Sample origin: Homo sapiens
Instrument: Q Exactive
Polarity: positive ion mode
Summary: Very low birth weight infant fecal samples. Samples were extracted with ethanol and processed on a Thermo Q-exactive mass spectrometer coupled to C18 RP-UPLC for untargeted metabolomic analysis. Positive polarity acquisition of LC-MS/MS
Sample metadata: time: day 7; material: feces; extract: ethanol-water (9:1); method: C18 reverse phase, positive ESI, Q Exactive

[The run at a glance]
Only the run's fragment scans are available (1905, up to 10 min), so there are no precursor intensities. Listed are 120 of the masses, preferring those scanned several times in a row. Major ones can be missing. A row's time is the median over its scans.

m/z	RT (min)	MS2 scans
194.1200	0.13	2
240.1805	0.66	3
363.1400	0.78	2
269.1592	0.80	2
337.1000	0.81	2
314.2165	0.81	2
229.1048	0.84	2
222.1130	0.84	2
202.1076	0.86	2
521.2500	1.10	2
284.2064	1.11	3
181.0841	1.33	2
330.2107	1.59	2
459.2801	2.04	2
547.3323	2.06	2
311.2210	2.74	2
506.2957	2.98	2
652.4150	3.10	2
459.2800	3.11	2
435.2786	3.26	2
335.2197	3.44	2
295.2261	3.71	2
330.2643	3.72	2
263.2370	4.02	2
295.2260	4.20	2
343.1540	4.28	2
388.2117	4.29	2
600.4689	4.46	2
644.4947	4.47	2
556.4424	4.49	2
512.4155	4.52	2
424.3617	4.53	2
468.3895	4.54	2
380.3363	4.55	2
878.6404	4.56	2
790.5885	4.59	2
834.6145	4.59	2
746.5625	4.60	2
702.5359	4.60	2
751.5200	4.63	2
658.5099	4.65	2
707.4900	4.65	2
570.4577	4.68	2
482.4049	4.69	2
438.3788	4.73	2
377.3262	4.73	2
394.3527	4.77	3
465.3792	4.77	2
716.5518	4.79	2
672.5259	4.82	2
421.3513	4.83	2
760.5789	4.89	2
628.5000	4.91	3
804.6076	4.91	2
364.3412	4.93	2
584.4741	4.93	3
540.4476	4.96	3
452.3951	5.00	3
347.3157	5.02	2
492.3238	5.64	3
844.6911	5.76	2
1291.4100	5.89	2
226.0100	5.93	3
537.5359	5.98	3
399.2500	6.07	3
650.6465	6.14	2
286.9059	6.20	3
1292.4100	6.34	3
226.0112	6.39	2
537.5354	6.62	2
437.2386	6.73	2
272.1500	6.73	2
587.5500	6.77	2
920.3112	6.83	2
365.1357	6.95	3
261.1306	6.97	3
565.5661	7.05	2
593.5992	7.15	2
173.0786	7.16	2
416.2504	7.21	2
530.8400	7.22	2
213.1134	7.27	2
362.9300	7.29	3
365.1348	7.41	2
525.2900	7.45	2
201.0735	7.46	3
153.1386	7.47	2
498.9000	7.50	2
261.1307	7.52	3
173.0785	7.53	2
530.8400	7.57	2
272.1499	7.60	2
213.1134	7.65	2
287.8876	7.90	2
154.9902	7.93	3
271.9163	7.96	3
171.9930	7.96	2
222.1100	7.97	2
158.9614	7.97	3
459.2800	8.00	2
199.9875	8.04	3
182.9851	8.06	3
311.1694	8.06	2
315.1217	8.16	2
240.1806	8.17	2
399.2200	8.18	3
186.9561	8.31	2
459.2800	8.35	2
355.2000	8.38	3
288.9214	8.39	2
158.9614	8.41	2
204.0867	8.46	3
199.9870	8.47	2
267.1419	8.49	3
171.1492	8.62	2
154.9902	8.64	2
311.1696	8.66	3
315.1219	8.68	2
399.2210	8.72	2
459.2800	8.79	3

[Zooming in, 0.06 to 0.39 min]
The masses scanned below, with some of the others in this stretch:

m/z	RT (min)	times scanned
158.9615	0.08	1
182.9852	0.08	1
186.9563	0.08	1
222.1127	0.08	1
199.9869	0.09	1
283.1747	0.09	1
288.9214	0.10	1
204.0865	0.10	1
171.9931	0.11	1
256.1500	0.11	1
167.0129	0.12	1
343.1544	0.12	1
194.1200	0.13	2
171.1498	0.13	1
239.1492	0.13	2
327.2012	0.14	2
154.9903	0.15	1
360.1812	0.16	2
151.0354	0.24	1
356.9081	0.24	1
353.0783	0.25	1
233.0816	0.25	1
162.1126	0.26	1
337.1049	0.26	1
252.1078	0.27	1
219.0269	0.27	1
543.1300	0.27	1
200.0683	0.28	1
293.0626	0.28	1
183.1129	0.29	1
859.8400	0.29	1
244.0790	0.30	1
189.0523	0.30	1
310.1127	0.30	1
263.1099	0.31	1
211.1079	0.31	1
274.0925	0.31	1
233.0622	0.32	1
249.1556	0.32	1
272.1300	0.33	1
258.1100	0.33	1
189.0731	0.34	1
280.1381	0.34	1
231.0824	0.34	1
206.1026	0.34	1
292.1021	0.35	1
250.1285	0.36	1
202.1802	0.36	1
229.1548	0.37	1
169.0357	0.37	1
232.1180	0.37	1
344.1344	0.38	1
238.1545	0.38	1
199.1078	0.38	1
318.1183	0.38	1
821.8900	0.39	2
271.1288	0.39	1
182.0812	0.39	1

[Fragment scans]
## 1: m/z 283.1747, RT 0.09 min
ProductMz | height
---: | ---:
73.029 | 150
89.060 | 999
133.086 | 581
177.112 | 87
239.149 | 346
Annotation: Putatively Hexaethylene glycol (C12H26O7, [M+H]+): OCCOCCOCCOCCOCCOCCO

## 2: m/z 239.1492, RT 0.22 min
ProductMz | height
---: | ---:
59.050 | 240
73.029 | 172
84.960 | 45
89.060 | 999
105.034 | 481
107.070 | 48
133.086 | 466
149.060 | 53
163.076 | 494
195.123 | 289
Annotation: [M+H]+ of C10H22O6; probably pentaethylene glycol, OCCOCCOCCOCCOCCO or a near isomer. (p = 0.73).
Chance of each structure for C10H22O6 [M+H]+: pentaethylene glycol, OCCOCCOCCOCCOCCO (45%); something else (55%)

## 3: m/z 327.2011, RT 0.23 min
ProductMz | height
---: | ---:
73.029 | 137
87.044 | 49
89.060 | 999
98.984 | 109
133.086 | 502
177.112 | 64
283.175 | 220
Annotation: Tentatively heptaethylene glycol, OCCOCCOCCOCCOCCOCCOCCO (C14H30O8, [M+H]+). (p = 0.59). Likely class: Organooxygen compounds.
Chance of each structure for C14H30O8 [M+H]+: heptaethylene glycol, OCCOCCOCCOCCOCCOCCOCCO (59%); something else (41%)

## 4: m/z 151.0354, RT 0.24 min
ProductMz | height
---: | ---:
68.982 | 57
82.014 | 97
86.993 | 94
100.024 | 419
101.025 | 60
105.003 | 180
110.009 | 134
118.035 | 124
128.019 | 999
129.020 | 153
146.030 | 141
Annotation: Likely magnesium adduct ion: MgC5H7N2O2+. (p = 0.79)

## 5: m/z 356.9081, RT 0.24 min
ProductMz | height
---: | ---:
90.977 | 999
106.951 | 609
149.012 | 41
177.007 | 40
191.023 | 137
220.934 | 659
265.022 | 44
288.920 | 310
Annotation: Likely inorganic or metal-containing ion. (p = 0.80)

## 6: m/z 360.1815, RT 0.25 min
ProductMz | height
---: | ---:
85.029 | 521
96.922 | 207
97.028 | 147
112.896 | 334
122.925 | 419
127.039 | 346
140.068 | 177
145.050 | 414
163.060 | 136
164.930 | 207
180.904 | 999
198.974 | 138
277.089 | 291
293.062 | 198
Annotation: Ion formula C20H26NO5+; adduct and structure open. This scan alone may not settle the call. Much of the strong signal is not assigned to this ion.

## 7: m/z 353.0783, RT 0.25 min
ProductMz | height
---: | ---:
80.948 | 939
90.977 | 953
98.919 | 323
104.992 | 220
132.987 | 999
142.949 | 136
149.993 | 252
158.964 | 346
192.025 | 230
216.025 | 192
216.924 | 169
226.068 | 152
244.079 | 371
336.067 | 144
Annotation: Best ion formula, uncertain: C18H18KO5+. This ion alone may not settle the call. Much of the strong signal is not assigned to this ion.

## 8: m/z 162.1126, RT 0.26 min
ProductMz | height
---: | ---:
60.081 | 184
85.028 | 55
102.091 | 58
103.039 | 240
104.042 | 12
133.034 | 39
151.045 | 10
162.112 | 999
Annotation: Ion formula C7H16NO3+; adduct and structure open. (p = 1.00)

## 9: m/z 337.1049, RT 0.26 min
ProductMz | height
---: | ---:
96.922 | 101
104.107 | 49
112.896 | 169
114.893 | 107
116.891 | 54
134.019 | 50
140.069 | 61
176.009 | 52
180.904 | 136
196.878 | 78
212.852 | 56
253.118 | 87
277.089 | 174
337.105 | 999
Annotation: Low-mass fragments fit 104.107 C5H14NO+. Often a marker: 104.107 (choline); isomers are possible. No formula scored well. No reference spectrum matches.

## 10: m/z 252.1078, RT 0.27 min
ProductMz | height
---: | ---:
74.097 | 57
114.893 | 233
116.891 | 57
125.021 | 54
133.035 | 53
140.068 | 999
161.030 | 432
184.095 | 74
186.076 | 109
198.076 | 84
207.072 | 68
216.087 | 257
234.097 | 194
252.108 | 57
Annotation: Losses from the precursor: H2O to 234.097, 2 H2O to 216.087. C9H18NO7+; most likely C9H17NO7 as [M+H]+. No structure assigned.

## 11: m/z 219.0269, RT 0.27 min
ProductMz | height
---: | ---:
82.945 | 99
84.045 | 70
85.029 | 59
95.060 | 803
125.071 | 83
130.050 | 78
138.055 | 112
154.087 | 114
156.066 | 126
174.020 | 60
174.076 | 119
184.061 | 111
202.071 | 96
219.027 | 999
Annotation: Best ion formula, uncertain: C6H12KO6+. This scan alone may not settle the call.

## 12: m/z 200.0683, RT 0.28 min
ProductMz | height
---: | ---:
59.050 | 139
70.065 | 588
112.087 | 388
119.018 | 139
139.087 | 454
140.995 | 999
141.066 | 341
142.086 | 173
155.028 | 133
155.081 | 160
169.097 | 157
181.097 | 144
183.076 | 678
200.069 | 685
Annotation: Losses from the precursor: C3H9N to 140.995. Best ion formula, uncertain: C7H15KNO3+. This ion alone may not settle the call.

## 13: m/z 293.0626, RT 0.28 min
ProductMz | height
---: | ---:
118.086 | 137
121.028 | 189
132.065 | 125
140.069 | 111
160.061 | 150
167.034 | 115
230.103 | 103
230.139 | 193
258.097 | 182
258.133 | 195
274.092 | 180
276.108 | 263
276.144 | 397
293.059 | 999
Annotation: Low-mass fragments fit 132.065 C5H10NO3+. No formula scored well. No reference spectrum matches.

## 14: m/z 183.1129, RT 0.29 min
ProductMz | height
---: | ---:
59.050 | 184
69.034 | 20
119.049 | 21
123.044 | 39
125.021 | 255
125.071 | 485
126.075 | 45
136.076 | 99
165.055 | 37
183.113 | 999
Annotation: C9H15N2O2+; most likely C9H14N2O2 as [M+H]+. No structure assigned. (p = 0.82)

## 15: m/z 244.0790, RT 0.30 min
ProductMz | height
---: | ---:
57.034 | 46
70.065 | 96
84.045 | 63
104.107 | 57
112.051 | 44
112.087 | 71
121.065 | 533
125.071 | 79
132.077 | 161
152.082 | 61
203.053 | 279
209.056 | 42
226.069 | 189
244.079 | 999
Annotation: Losses from the precursor: H2O to 226.069. C8H15NNaO6+; most likely C8H15NO6 as [M+Na]+. No structure assigned. This scan alone may not settle the call. (p = 0.93).
Chance of each structure for C8H15NO6 [M+Na]+: N-acetylglucosamine, CC(=O)NC1C(O)OC(CO)C(O)C1O (5%); N#CCC(O)C(O)C(O)C(O)C(O)CO (in silico) (4%); N-Acetyl-D-Mannosamine, CC(=O)NC(C=O)C(O)C(O)C(O)CO (4%); 2-ethanimidoyl-6-(hydroxymethyl)oxane-2,3,4,5-tetrol, CC(=N)C1(O)OC(CO)C(O)C(O)C1O (3%); something else (84%)

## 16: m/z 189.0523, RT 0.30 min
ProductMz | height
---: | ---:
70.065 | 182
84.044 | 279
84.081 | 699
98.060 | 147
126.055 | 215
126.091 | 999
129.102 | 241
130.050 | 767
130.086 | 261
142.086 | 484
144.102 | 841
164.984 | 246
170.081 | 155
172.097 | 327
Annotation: Low-mass fragments fit 130.050 C5H8NO3+, 84.081 C5H10N+, 84.044 C4H6NO+, 70.065 C4H8N+. Often a marker: 84.081 (lysine or pipecolate immonium), 84.044 (glutamate or glutamine fragment), 70.065 (proline immonium); isomers are possible. No formula scored well. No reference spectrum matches.

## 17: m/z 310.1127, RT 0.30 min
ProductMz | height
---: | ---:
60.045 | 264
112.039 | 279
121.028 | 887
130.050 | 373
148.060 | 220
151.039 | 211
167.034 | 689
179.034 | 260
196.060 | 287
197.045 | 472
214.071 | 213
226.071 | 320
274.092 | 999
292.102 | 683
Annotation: Level 2: N-acetylneuraminate | C11H19NO9 | [M+H]+ | CC(O)=NC1C(O)CC(O)(C(=O)O)OC1C(O)C(O)CO The isomer Aceneuramic acid (CC(=O)NC(C(O)CC(=O)C(=O)O)C(O)C(O)C(O)CO) fits about as well.

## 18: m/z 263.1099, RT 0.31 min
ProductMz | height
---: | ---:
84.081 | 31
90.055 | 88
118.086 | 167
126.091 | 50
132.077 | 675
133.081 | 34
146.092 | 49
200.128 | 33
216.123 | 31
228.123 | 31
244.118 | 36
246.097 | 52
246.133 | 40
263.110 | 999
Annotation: Low-mass fragments fit 118.086 C5H12NO2+, 90.055 C3H8NO2+. No formula scored well. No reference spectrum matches.

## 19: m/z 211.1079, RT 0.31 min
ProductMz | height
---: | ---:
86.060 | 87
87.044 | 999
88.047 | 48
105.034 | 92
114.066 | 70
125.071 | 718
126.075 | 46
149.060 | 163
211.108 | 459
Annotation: C10H15N2O3+; most likely C10H14N2O3 as [M+H]+. No structure assigned. (p = 0.79)

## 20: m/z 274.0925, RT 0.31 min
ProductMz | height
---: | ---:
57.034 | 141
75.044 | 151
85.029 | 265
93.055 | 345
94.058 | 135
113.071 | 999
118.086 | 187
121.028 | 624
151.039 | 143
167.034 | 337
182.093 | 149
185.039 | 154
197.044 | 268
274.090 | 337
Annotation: Appears at about the same time as scan 17, and the two masses fit one molecule, C11H19NO9, as [M+H]+ there and [M+H-2H2O]+ here. That would make the ion C11H16NO7+.

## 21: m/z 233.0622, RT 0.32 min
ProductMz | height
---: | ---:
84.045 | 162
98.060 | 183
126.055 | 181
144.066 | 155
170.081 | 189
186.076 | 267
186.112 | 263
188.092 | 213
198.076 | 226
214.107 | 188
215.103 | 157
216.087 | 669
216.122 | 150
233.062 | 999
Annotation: No formula scored well. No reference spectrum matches.

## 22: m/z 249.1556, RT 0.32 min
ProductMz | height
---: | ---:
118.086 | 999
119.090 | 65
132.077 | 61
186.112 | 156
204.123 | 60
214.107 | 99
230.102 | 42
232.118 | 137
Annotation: Low-mass fragments fit 118.086 C5H12NO2+. Formula candidates: C9H21N4O4+ 0.11. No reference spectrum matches.

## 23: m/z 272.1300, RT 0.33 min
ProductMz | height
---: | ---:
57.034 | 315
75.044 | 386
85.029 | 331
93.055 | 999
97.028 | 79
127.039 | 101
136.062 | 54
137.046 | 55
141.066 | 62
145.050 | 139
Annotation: Low-mass fragments fit 93.055 C3H9O3+, 85.029 C4H5O2+, 75.044 C3H7O2+, 57.034 C3H5O+. Formula candidates: C13H22NO3S+ 0.20. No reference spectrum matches.

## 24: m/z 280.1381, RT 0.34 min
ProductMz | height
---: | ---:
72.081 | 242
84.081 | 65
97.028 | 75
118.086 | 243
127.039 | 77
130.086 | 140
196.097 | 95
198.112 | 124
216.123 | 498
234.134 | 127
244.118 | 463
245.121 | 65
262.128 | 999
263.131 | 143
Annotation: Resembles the [M+H]+ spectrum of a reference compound (CC(C)CC(NC(C=O)C(O)C(O)C(O)CO)C(=O)O, m/z 294.1547); the precursor differs by -CH2. 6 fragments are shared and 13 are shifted. That gives C11H21NO7 ([M+H]+). The link is tentative.

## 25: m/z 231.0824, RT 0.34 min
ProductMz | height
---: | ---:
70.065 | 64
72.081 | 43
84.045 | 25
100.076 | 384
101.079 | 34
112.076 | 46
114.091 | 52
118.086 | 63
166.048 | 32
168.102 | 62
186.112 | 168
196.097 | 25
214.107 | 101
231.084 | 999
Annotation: No formula scored well. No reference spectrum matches.

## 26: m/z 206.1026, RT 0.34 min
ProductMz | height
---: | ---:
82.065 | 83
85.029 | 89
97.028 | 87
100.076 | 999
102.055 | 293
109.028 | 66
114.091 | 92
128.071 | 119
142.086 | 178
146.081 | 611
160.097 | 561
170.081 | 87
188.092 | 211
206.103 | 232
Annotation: C8H16NO5+; most likely C8H15NO5 as [M+H]+. No structure assigned. (p = 0.96).
Chance of each structure for C8H15NO5 [M+H]+: COC(=O)C(C)NC(C(=O)O)C(C)O (in silico) (7%); CC(CC(=O)O)NC(C(=O)O)C(C)O (in silico) (3%); something else (90%)

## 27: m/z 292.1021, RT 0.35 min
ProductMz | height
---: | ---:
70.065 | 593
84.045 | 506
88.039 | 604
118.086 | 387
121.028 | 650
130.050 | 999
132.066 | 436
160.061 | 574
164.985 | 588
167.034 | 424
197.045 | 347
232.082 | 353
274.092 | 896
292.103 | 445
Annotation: Elutes with scan 17, and the two masses fit one molecule, C11H19NO9, as [M+H]+ there and [M+H-H2O]+ here. So this ion is probably C11H18NO8+.

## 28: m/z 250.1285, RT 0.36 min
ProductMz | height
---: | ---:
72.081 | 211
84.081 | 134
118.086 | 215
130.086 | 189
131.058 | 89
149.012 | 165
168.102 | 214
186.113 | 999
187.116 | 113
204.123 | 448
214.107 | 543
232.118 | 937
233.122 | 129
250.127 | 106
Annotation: C10H20NO6+; most likely C10H19NO6 as [M+H]+. No structure assigned. (p = 0.98). Likely class: Carboxylic acids and derivatives.
Chance of each structure for C10H19NO6 [M+H]+: CC(C)C(NCC1(O)OCC(O)C1O)C(=O)O (in silico) (14%); CC(C)C(NCC(=O)C(O)C(O)CO)C(=O)O (13%); O=C(O)CCCCNCC1(O)OCC(O)C1O (4%); something else (69%)

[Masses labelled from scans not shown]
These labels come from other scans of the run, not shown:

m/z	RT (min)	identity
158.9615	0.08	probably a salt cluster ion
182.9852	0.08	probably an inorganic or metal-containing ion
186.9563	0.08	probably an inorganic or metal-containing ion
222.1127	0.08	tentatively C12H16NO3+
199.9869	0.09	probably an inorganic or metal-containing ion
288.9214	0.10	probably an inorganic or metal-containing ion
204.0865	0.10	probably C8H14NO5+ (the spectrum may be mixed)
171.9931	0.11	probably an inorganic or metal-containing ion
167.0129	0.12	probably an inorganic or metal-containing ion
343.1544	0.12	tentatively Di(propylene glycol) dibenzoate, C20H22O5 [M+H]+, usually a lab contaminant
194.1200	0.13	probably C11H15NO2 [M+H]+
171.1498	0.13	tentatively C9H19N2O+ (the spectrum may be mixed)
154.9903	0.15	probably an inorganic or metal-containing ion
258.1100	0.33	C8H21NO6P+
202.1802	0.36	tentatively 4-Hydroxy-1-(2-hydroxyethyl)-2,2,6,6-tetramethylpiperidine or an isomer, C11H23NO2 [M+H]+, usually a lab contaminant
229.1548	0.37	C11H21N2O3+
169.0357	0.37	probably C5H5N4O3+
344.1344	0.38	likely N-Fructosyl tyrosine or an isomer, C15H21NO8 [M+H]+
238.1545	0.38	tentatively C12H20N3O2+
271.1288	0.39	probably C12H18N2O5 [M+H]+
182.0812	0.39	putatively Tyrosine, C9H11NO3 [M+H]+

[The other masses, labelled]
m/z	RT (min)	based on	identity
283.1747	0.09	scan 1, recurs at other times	putatively Hexaethylene glycol, C12H26O7 [M+H]+, usually a lab contaminant (perhaps background, or a peak's tail)
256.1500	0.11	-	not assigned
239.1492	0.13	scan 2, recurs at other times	likely pentaethylene glycol or an isomer, C10H22O6 [M+H]+, usually a lab contaminant (perhaps background, or a peak's tail)
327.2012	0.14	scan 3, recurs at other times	tentatively heptaethylene glycol, C14H30O8 [M+H]+, usually a lab contaminant (perhaps background, or a peak's tail)
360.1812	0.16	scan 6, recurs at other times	probably C20H26NO5+ (the spectrum may be mixed) (perhaps background, or a peak's tail)
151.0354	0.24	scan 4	probably a magnesium adduct ion
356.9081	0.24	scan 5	probably an inorganic or metal-containing ion
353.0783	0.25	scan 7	tentatively C18H18KO5+ (the spectrum may be mixed)
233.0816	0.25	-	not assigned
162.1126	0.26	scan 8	C7H16NO3+
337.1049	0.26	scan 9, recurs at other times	not assigned (perhaps background, or a peak's tail)
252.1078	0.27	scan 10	probably C9H17NO7 [M+H]+
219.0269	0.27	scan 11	tentatively C6H12KO6+
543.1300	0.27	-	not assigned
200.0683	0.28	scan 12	tentatively C7H15KNO3+
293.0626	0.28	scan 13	not assigned
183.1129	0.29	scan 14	probably C9H14N2O2 [M+H]+
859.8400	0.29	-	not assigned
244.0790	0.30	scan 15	probably C8H15NO6 [M+Na]+
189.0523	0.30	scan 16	not assigned
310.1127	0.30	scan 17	putatively N-acetylneuraminate or an isomer, C11H19NO9 [M+H]+
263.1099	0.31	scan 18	not assigned
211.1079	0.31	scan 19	probably C10H14N2O3 [M+H]+
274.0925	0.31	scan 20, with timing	probably [M+H-2H2O]+ of the molecule that gives 310.1127 (putatively N-acetylneuraminate or an isomer)
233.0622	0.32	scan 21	not assigned
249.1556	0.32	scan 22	not assigned
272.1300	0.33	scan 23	not assigned
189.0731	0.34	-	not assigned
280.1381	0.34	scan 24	probably C11H21NO7 [M+H]+
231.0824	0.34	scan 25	not assigned
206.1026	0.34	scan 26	probably C8H15NO5 [M+H]+
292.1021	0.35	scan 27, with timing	probably [M+H-H2O]+ of the molecule that gives 310.1127 (putatively N-acetylneuraminate or an isomer)
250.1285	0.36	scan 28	probably C10H19NO6 [M+H]+
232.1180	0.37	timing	probably [M+H-H2O]+ of the molecule that gives 250.1285 (C10H19NO6)
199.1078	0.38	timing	probably [M+NH4]+ of the molecule that gives 182.0812 (putatively Tyrosine)
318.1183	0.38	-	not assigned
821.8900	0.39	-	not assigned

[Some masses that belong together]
- At 0.30 min, 3 masses probably come from one molecule, putatively N-acetylneuraminate or an isomer (C11H19NO9): 310.1127 [M+H]+, 292.1021 [M+H-H2O]+ and 274.0925 [M+H-2H2O]+.
- At 0.36 min, 2 masses probably come from one molecule, C10H19NO6: 250.1285 [M+H]+ and 232.1180 [M+H-H2O]+.
- At 0.39 min, 2 masses probably come from one molecule, putatively Tyrosine (C9H11NO3): 182.0812 [M+H]+ and 199.1078 [M+NH4]+.